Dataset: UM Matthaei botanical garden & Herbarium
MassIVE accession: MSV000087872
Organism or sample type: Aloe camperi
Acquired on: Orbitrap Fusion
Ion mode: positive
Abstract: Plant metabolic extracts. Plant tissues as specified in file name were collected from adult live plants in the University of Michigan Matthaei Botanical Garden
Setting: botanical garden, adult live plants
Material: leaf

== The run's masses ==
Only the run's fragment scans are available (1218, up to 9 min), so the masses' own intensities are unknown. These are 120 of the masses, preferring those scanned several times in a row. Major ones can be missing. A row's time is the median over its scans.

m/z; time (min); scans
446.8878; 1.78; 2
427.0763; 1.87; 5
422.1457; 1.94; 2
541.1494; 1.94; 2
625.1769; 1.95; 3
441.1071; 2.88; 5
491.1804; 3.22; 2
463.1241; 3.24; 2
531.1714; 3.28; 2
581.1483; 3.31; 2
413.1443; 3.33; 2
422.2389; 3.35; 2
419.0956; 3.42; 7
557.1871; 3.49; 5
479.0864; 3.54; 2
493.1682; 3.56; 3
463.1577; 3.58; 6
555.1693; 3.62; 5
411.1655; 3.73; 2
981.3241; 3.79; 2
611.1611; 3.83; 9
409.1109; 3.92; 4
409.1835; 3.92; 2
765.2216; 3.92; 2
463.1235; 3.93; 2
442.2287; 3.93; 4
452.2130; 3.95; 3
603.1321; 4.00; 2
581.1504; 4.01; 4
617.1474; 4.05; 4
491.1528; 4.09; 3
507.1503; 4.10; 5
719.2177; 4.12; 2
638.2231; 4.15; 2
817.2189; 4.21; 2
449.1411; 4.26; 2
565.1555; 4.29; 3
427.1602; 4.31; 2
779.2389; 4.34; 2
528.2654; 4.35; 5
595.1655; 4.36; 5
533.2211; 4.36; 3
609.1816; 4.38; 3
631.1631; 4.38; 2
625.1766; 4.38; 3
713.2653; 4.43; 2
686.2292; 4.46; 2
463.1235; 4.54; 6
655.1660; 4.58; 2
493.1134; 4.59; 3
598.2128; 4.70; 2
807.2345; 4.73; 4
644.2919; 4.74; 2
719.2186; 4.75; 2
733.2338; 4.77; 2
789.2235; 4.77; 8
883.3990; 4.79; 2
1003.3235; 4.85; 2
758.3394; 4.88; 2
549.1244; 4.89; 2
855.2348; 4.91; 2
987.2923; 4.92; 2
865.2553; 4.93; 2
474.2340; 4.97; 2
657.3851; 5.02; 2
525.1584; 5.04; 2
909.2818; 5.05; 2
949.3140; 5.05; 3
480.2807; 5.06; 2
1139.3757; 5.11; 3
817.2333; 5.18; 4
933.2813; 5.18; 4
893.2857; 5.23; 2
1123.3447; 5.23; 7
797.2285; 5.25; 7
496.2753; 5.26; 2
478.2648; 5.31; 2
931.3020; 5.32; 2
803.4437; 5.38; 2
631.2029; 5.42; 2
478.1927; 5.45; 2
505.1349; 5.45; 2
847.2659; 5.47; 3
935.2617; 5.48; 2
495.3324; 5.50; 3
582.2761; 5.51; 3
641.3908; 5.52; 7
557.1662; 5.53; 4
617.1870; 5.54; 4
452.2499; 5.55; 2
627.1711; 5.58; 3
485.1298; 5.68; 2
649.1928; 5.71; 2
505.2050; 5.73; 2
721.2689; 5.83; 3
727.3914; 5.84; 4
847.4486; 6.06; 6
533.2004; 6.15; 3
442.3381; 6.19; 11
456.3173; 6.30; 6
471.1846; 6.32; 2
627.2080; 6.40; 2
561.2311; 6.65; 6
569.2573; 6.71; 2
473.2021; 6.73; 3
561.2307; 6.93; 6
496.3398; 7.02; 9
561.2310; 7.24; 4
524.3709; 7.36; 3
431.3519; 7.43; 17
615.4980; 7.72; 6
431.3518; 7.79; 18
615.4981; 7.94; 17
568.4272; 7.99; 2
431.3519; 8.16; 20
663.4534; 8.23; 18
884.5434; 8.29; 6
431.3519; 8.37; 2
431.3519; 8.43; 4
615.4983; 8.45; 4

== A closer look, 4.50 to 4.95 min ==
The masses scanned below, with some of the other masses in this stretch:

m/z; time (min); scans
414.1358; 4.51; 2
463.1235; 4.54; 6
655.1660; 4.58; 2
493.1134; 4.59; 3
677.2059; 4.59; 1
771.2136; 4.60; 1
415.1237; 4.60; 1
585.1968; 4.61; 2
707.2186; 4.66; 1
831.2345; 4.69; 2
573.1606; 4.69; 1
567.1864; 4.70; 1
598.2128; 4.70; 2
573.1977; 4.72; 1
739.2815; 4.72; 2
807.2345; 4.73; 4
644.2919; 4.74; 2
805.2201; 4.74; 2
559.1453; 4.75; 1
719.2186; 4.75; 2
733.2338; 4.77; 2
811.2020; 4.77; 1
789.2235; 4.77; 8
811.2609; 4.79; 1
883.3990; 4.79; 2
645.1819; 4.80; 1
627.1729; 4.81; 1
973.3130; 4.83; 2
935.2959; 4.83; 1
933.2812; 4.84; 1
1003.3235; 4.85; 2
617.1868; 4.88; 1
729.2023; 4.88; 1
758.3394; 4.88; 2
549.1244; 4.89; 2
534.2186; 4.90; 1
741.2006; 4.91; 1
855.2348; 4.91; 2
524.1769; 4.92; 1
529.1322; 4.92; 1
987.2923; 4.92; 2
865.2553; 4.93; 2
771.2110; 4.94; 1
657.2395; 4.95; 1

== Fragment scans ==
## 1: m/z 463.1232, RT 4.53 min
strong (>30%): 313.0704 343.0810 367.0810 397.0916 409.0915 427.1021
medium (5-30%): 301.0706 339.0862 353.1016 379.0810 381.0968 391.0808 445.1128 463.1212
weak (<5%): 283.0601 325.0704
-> Composition C22H23O11+; not identified further. Estimated probability 1.00.
Annotated peaks:
  301.0706 C16H13O6+
  313.0704 C17H13O6+
  325.0704 C18H13O6+
  339.0862 C19H15O6+
  343.0810 C18H15O7+
  353.1016 C20H17O6+
  367.0810 C20H15O7+
  379.0810 C21H15O7+
  381.0968 C21H17O7+
  391.0808 C22H15O7+
  397.0916 C21H17O8+
  409.0915 C22H17O8+ (loss of 3 H2O)
  427.1021 C22H19O9+ (loss of 2 H2O)
  445.1128 C22H21O10+ (loss of H2O)
  463.1212 C22H23O11+ precursor

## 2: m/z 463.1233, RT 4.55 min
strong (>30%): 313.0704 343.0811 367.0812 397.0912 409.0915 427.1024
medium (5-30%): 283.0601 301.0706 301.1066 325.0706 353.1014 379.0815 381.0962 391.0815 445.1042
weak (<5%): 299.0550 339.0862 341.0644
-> Composition C22H23O11+; not identified further. Estimated probability 1.00.
Annotated peaks:
  283.0601 C16H11O5+
  301.0706 C16H13O6+
  301.1066 C17H17O5+
  313.0704 C17H13O6+
  325.0706 C18H13O6+
  339.0862 C19H15O6+
  343.0811 C18H15O7+
  353.1014 C20H17O6+
  367.0812 C20H15O7+
  379.0815 C21H15O7+
  381.0962 C21H17O7+
  391.0815 C22H15O7+
  397.0912 C21H17O8+
  409.0915 C22H17O8+ (loss of 3 H2O)
  427.1024 C22H19O9+ (loss of 2 H2O)

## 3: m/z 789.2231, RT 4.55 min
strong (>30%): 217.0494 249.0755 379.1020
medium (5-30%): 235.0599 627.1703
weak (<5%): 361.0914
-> Best ion formula, uncertain: C37H41O19+. A better scan would help confirm this. Estimated probability 0.63.
Annotated peaks:
  217.0494 C12H9O4+
  235.0599 C12H11O5+
  249.0755 C13H13O5+
  379.1020 C18H19O9+
  627.1703 C31H31O14+

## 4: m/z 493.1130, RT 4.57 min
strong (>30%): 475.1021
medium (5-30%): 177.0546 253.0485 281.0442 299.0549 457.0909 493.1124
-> Composition C26H21O10+; not identified further. Estimated probability 0.99.
Annotated peaks:
  177.0546 C10H9O3+
  253.0485 C15H9O4+
  281.0442 C16H9O5+
  299.0549 C16H11O6+
  457.0909 C26H17O8+ (loss of 2 H2O)
  475.1021 C26H19O9+ (loss of H2O)
  493.1124 C26H21O10+ precursor

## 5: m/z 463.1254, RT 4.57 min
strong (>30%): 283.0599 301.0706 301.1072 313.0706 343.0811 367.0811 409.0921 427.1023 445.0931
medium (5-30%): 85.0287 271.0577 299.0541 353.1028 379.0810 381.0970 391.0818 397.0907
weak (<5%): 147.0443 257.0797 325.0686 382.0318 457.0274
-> Composition C22H23O11+; not identified further. Estimated probability 1.00.
Annotated peaks:
  85.0287 C4H5O2+
  147.0443 C9H7O2+
  283.0599 C16H11O5+
  299.0541 C16H11O6+
  301.0706 C16H13O6+
  301.1072 C17H17O5+
  313.0706 C17H13O6+
  343.0811 C18H15O7+
  353.1028 C20H17O6+
  367.0811 C20H15O7+
  379.0810 C21H15O7+
  381.0970 C21H17O7+
  391.0818 C22H15O7+
  397.0907 C21H17O8+
  409.0921 C22H17O8+ (loss of 3 H2O)
  427.1023 C22H19O9+ (loss of 2 H2O)

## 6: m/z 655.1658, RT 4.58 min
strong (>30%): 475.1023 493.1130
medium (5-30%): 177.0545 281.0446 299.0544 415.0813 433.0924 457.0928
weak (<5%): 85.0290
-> Best ion formula, uncertain: C32H31O15+. Estimated probability 0.55.
Annotated peaks:
  177.0545 C10H9O3+
  281.0446 C16H9O5+
  299.0544 C16H11O6+
  415.0813 C24H15O7+
  433.0924 C24H17O8+
  457.0928 C26H17O8+
  475.1023 C26H19O9+
  493.1130 C26H21O10+

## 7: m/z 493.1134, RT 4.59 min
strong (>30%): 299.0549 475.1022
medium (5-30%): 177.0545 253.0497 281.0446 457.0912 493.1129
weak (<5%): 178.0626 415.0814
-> C26H21O10+; most likely C26H20O10 as [M+H]+. No structure assigned. Estimated probability 0.89.
Annotated peaks:
  177.0545 C10H9O3+
  253.0497 C15H9O4+
  281.0446 C16H9O5+
  299.0549 C16H11O6+
  457.0912 C26H17O8+ (loss of 2 H2O)
  475.1022 C26H19O9+ (loss of H2O)
  493.1129 C26H21O10+ precursor

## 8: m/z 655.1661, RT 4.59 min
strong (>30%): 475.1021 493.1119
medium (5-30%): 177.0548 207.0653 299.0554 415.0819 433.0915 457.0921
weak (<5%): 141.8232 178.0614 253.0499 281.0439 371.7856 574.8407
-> Best ion formula, uncertain: C32H31O15+. Estimated probability 0.55.
Annotated peaks:
  177.0548 C10H9O3+
  207.0653 C11H11O4+
  281.0439 C16H9O5+
  299.0554 C16H11O6+
  415.0819 C24H15O7+
  433.0915 C24H17O8+
  457.0921 C26H17O8+
  475.1021 C26H19O9+
  493.1119 C26H21O10+

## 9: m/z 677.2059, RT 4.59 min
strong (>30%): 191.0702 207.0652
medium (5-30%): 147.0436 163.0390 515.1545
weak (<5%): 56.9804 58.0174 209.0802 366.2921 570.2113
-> Best ion formula, uncertain: C32H37O16+. Estimated probability 0.57.
Annotated peaks:
  147.0436 C9H7O2+
  163.0390 C9H7O3+
  191.0702 C11H11O3+
  207.0652 C11H11O4+
  209.0802 C11H13O4+
  515.1545 C26H27O11+

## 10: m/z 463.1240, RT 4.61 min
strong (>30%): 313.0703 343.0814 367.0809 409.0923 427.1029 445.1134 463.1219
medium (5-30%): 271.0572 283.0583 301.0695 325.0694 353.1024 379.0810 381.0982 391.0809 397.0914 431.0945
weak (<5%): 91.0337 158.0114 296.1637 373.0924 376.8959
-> Composition C22H23O11+; not identified further. Estimated probability 1.00.
Annotated peaks:
  301.0695 C16H13O6+
  313.0703 C17H13O6+
  325.0694 C18H13O6+
  343.0814 C18H15O7+
  353.1024 C20H17O6+
  367.0809 C20H15O7+
  373.0924 C19H17O8+ (loss of C3H6O3)
  379.0810 C21H15O7+
  381.0982 C21H17O7+
  391.0809 C22H15O7+
  397.0914 C21H17O8+
  409.0923 C22H17O8+ (loss of 3 H2O)
  427.1029 C22H19O9+ (loss of 2 H2O)
  445.1134 C22H21O10+ (loss of H2O)
  463.1219 C22H23O11+ precursor

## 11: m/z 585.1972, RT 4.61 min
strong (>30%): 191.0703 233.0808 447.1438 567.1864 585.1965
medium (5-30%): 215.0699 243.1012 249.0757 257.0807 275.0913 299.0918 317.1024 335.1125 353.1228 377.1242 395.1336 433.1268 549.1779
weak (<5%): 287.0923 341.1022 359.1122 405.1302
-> C30H33O12+; most likely C30H32O12 as [M+H]+. No structure assigned. Estimated probability 0.95.
Annotated peaks:
  191.0703 C11H11O3+
  215.0699 C13H11O3+
  233.0808 C13H13O4+
  243.1012 C15H15O3+
  249.0757 C13H13O5+
  257.0807 C15H13O4+
  275.0913 C15H15O5+
  287.0923 C16H15O5+
  299.0918 C17H15O5+
  317.1024 C17H17O6+
  335.1125 C17H19O7+
  353.1228 C17H21O8+
  359.1122 C19H19O7+
  377.1242 C19H21O8+
  395.1336 C19H23O9+
  433.1268 C25H21O7+
  447.1438 C26H23O7+
  549.1779 C30H29O10+ (loss of 2 H2O)
  567.1864 C30H31O11+ (loss of H2O)
  585.1965 C30H33O12+ precursor

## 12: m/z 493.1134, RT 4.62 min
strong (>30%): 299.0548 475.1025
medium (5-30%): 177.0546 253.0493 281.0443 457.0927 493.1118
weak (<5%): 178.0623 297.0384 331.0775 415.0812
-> C26H21O10+; most likely C26H20O10 as [M+H]+. No structure assigned. Estimated probability 0.89.
Annotated peaks:
  177.0546 C10H9O3+
  253.0493 C15H9O4+
  281.0443 C16H9O5+
  299.0548 C16H11O6+
  457.0927 C26H17O8+ (loss of 2 H2O)
  475.1025 C26H19O9+ (loss of H2O)
  493.1118 C26H21O10+ precursor

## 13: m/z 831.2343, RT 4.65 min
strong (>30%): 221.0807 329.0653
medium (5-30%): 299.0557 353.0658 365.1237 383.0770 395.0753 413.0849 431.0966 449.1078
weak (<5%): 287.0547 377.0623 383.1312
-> C39H43O20+; most likely C39H42O20 as [M+H]+. No structure assigned. Estimated probability 1.00.
Annotated peaks:
  221.0807 C12H13O4+
  299.0557 C16H11O6+
  329.0653 C17H13O7+
  353.0658 C19H13O7+
  365.1237 C18H21O8+
  383.0770 C20H15O8+
  395.0753 C21H15O8+
  413.0849 C21H17O9+
  431.0966 C21H19O10+
  449.1078 C21H21O11+
Chance of each structure for C39H42O20 [M+H]+:
  COc1cc(C=CC(=O)OCC2OC(Oc3cc4oc(-c5ccc(O)c(O)c5)cc(=O)c4c(O)c3C3OC(CO)C(O)C(O)C3O)C(O)C(O)C2O)cc(OC)c1OC (in silico), p=0.12
  COc1cc(C=CC(=O)OCC2OC(OC3C(c4c(O)cc5oc(-c6ccc(O)c(O)c6)cc(=O)c5c4O)OC(CO)C(O)C3O)C(O)C(O)C2O)cc(OC)c1OC (in silico), p=0.10
  other, p=0.78

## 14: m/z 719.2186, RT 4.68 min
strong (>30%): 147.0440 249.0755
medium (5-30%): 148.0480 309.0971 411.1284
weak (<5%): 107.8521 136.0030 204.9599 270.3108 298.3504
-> C34H39O17+; most likely C34H38O17 as [M+H]+. No structure assigned. Estimated probability 0.98.
Annotated peaks:
  147.0440 C9H7O2+
  249.0755 C13H13O5+
  309.0971 C15H17O7+
  411.1284 C19H23O10+
Chance of each structure for C34H38O17 [M+H]+:
  Aloenin B, COc1cc(-c2c(C)cc(OC3OC(CO)C(O)C(O)C3O)cc2OC2OC(CO)C(O)C(O)C2OC(=O)C=Cc2ccc(O)cc2)oc(=O)c1, p=0.19
  other, p=0.81

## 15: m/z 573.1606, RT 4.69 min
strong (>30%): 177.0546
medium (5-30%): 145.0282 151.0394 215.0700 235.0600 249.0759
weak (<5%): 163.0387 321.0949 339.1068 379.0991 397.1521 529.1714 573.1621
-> C28H29O13+; most likely C28H28O13 as [M+H]+. No structure assigned. Estimated probability 0.89. Likely class: Cinnamic acids and derivatives.
Annotated peaks:
  145.0282 C9H5O2+
  151.0394 C8H7O3+
  177.0546 C10H9O3+
  215.0700 C13H11O3+
  235.0600 C12H11O5+
  249.0759 C13H13O5+
  529.1714 C27H29O11+ (loss of CO2)
  573.1621 C28H29O13+ precursor

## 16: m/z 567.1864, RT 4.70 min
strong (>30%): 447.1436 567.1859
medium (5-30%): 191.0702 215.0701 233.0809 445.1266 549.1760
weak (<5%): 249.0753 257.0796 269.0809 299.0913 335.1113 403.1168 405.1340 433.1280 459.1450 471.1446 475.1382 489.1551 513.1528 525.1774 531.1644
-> C30H31O11+; most likely C30H30O11 as [M+H]+. No structure assigned. Estimated probability 0.92.
Annotated peaks:
  191.0702 C11H11O3+
  215.0701 C13H11O3+
  233.0809 C13H13O4+
  249.0753 C13H13O5+
  269.0809 C16H13O4+
  299.0913 C17H15O5+
  335.1113 C17H19O7+
  403.1168 C24H19O6+
  405.1340 C24H21O6+
  433.1280 C25H21O7+
  445.1266 C26H21O7+
  447.1436 C26H23O7+
  459.1450 C27H23O7+
  471.1446 C28H23O7+
  475.1382 C27H23O8+ (loss of C3H8O3)
  489.1551 C28H25O8+ (loss of C2H6O3)
  513.1528 C30H25O8+ (loss of 3 H2O)
  525.1774 C28H29O10+ (loss of C2H2O)
  531.1644 C30H27O9+ (loss of 2 H2O)
  549.1760 C30H29O10+ (loss of H2O)
  567.1859 C30H31O11+ precursor

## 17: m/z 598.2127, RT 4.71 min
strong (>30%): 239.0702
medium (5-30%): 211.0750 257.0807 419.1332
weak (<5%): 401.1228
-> C27H36NO14+; most likely C27H32O14 as [M+NH4]+. No structure assigned. Estimated probability 0.99.
Annotated peaks:
  211.0750 C14H11O2+
  239.0702 C15H11O3+
  257.0807 C15H13O4+
  401.1228 C21H21O8+
  419.1332 C21H23O9+

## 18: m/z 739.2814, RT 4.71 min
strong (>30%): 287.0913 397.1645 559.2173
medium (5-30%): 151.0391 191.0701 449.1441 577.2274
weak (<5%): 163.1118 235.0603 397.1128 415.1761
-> Best ion formula, uncertain: C35H47O17+. Estimated probability 0.58.
Annotated peaks:
  151.0391 C8H7O3+
  191.0701 C11H11O3+
  287.0913 C16H15O5+
  397.1645 C23H25O6+
  415.1761 C23H27O7+
  449.1441 C22H25O10+
  559.2173 C29H35O11+
  577.2274 C29H37O12+

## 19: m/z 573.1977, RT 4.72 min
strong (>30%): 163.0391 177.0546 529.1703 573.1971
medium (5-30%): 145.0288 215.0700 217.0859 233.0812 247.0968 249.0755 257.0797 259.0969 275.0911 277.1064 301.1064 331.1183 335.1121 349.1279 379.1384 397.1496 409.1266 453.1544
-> Best ion formula, uncertain: C29H33O12+. Estimated probability 0.61.
Annotated peaks:
  145.0288 C9H5O2+
  163.0391 C9H7O3+
  177.0546 C10H9O3+
  215.0700 C13H11O3+
  217.0859 C13H13O3+
  233.0812 C13H13O4+
  247.0968 C14H15O4+
  249.0755 C13H13O5+
  259.0969 C15H15O4+
  275.0911 C15H15O5+
  277.1064 C15H17O5+
  301.1064 C17H17O5+
  331.1183 C18H19O6+
  335.1121 C17H19O7+
  349.1279 C18H21O7+
  379.1384 C19H23O8+
  397.1496 C19H25O9+
  409.1266 C23H21O7+
  453.1544 C25H25O8+
  529.1703 C27H29O11+ (loss of C2H4O)
  573.1971 C29H33O12+ precursor
Chance of each structure for C29H32O12 [M+H]+:
  COC(=O)C1(O)CC(O)C(OC(=O)C=Cc2ccc(OC)c(OC)c2)C(OC(=O)C=Cc2ccc(O)c(OC)c2)C1, p=0.09
  COc1cc(C=CC(=O)OC2C(c3c(O)cc(C)c4c3OC(CC(C)=O)CC4=O)OC(CO)C(O)C2O)ccc1O, p=0.07
  COC(=O)C1(O)CC(OC(=O)C=Cc2ccc(OC)c(O)c2)C(O)C(OC(=O)C=Cc2ccc(OC)c(OC)c2)C1, p=0.05
  COC(=O)C1(O)CC(O)C(OC(=O)C=Cc2ccc(OC)c(O)c2)C(OC(=O)C=Cc2ccc(OC)c(OC)c2)C1, p=0.04
  COC(=O)C1(O)CC(O)C(OC(=O)C=Cc2ccc(OC)c(OC)c2)C(OC(=O)C=Cc2ccc(OC)c(O)c2)C1, p=0.03
  other, p=0.72

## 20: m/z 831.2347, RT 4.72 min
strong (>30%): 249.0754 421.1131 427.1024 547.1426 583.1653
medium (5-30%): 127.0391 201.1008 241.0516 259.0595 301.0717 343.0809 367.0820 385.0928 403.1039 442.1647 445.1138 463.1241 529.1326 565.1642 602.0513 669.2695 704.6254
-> C39H43O20+; most likely C39H42O20 as [M+H]+. No structure assigned. A better scan would help confirm this. Estimated probability 0.84.
Annotated peaks:
  127.0391 C6H7O3+
  249.0754 C13H13O5+
  259.0595 C14H11O5+
  301.0717 C16H13O6+
  343.0809 C18H15O7+
  367.0820 C20H15O7+
  385.0928 C20H17O8+
  403.1039 C20H19O9+
  421.1131 C20H21O10+
  427.1024 C22H19O9+
  445.1138 C22H21O10+
  463.1241 C22H23O11+
  529.1326 C26H25O12+
  547.1426 C26H27O13+
  565.1642 C19H33O19+
  583.1653 C26H31O15+
Chance of each structure for C39H42O20 [M+H]+:
  COc1cc(C=CC(=O)OCC2OC(Oc3cc4oc(-c5ccc(O)c(O)c5)cc(=O)c4c(O)c3C3OC(CO)C(O)C(O)C3O)C(O)C(O)C2O)cc(OC)c1OC (in silico), p=0.10
  COc1cc(C=CC(=O)OCC2OC(OC3C(c4c(O)cc5oc(-c6ccc(O)c(O)c6)cc(=O)c5c4O)OC(CO)C(O)C3O)C(O)C(O)C2O)cc(OC)c1OC (in silico), p=0.08
  other, p=0.82

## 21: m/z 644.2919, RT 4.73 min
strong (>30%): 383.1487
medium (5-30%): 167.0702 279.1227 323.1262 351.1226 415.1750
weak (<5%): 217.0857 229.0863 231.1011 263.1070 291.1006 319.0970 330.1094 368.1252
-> Composition C30H46NO14+; not identified further. A better scan would help confirm this. Some main peaks are unassigned, so the spectrum may be mixed.

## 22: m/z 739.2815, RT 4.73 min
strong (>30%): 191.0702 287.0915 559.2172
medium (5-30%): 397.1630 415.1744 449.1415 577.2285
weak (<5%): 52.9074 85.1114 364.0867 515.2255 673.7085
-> Best ion formula, uncertain: C35H47O17+. Estimated probability 0.58.
Annotated peaks:
  191.0702 C11H11O3+
  287.0915 C16H15O5+
  397.1630 C23H25O6+
  415.1744 C23H27O7+
  559.2172 C29H35O11+
  577.2285 C29H37O12+

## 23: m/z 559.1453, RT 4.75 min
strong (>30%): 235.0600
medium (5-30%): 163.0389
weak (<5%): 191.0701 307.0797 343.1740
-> Best ion formula, uncertain: C27H27O13+. Estimated probability 0.82.
Annotated peaks:
  163.0389 C9H7O3+
  235.0600 C12H11O5+

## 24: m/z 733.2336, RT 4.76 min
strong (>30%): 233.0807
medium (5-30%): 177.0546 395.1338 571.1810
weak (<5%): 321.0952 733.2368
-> C35H41O17+; most likely C35H40O17 as [M+H]+. No structure assigned. Estimated probability 0.88.
Annotated peaks:
  177.0546 C10H9O3+
  233.0807 C13H13O4+
  395.1338 C19H23O9+
  571.1810 C29H31O12+
  733.2368 C35H41O17+ precursor

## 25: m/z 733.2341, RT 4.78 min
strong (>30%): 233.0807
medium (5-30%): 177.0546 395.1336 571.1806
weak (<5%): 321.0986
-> C35H41O17+; most likely C35H40O17 as [M+H]+. No structure assigned. Estimated probability 0.88.
Annotated peaks:
  177.0546 C10H9O3+
  233.0807 C13H13O4+
  395.1336 C19H23O9+
  571.1806 C29H31O12+

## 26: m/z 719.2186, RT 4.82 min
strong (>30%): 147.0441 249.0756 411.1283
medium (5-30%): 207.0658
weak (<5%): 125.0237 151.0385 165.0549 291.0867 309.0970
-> C34H39O17+; most likely C34H38O17 as [M+H]+. No structure assigned. Estimated probability 1.00.
Annotated peaks:
  147.0441 C9H7O2+
  207.0658 C11H11O4+
  249.0756 C13H13O5+
  291.0867 C15H15O6+
  411.1283 C19H23O10+
Chance of each structure for C34H38O17 [M+H]+:
  Aloenin B, COc1cc(-c2c(C)cc(OC3OC(CO)C(O)C(O)C3O)cc2OC2OC(CO)C(O)C(O)C2OC(=O)C=Cc2ccc(O)cc2)oc(=O)c1, p=0.19
  other, p=0.81

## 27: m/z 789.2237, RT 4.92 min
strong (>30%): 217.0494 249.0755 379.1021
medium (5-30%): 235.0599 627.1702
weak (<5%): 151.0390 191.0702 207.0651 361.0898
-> C37H41O19+; most likely C37H40O19 as [M+H]+. No structure assigned. A better scan would help confirm this. Estimated probability 0.86.
Annotated peaks:
  151.0390 C8H7O3+
  217.0494 C12H9O4+
  235.0599 C12H11O5+
  249.0755 C13H13O5+
  379.1021 C18H19O9+
  627.1702 C31H31O14+

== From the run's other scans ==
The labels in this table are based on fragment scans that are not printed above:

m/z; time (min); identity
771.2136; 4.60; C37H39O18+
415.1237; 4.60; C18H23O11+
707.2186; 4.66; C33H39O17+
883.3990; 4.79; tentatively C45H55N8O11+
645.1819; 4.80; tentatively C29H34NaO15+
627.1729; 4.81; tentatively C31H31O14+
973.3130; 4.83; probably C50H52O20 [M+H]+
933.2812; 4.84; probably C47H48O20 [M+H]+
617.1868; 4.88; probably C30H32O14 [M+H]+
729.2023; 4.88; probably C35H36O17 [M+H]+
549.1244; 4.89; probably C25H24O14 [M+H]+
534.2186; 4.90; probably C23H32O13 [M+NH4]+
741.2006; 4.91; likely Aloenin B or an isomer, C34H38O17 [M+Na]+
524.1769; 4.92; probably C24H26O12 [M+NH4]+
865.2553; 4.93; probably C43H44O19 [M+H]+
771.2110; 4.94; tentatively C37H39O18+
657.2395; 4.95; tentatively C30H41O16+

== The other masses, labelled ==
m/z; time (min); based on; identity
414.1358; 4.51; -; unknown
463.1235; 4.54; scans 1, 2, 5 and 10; C22H23O11+
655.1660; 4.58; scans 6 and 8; tentatively C32H31O15+
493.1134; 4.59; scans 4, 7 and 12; probably C26H20O10 [M+H]+
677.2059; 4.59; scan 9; tentatively C32H37O16+
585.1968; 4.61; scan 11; probably C30H32O12 [M+H]+
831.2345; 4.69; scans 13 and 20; probably C39H42O20 [M+H]+
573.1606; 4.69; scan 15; probably C28H28O13 [M+H]+
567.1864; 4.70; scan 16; probably C30H30O11 [M+H]+
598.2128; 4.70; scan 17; probably C27H32O14 [M+NH4]+
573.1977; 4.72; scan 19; tentatively C29H33O12+
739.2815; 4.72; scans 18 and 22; tentatively C35H47O17+
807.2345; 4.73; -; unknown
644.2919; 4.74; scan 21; probably C30H46NO14+ (the spectrum may be mixed)
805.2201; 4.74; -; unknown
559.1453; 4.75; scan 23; tentatively C27H27O13+
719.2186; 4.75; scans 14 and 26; probably C34H38O17 [M+H]+
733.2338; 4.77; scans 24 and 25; probably C35H40O17 [M+H]+
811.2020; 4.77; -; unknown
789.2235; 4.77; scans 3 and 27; probably C37H40O19 [M+H]+
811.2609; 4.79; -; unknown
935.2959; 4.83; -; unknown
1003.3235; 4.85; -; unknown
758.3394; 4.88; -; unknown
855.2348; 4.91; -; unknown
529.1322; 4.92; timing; probably [M+Na]+ of the molecule that gives 524.1769 (C24H26O12)
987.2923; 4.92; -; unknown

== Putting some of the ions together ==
- At 4.92 min, 2 masses probably come from one molecule, C24H26O12: 524.1769 [M+NH4]+ and 529.1322 [M+Na]+.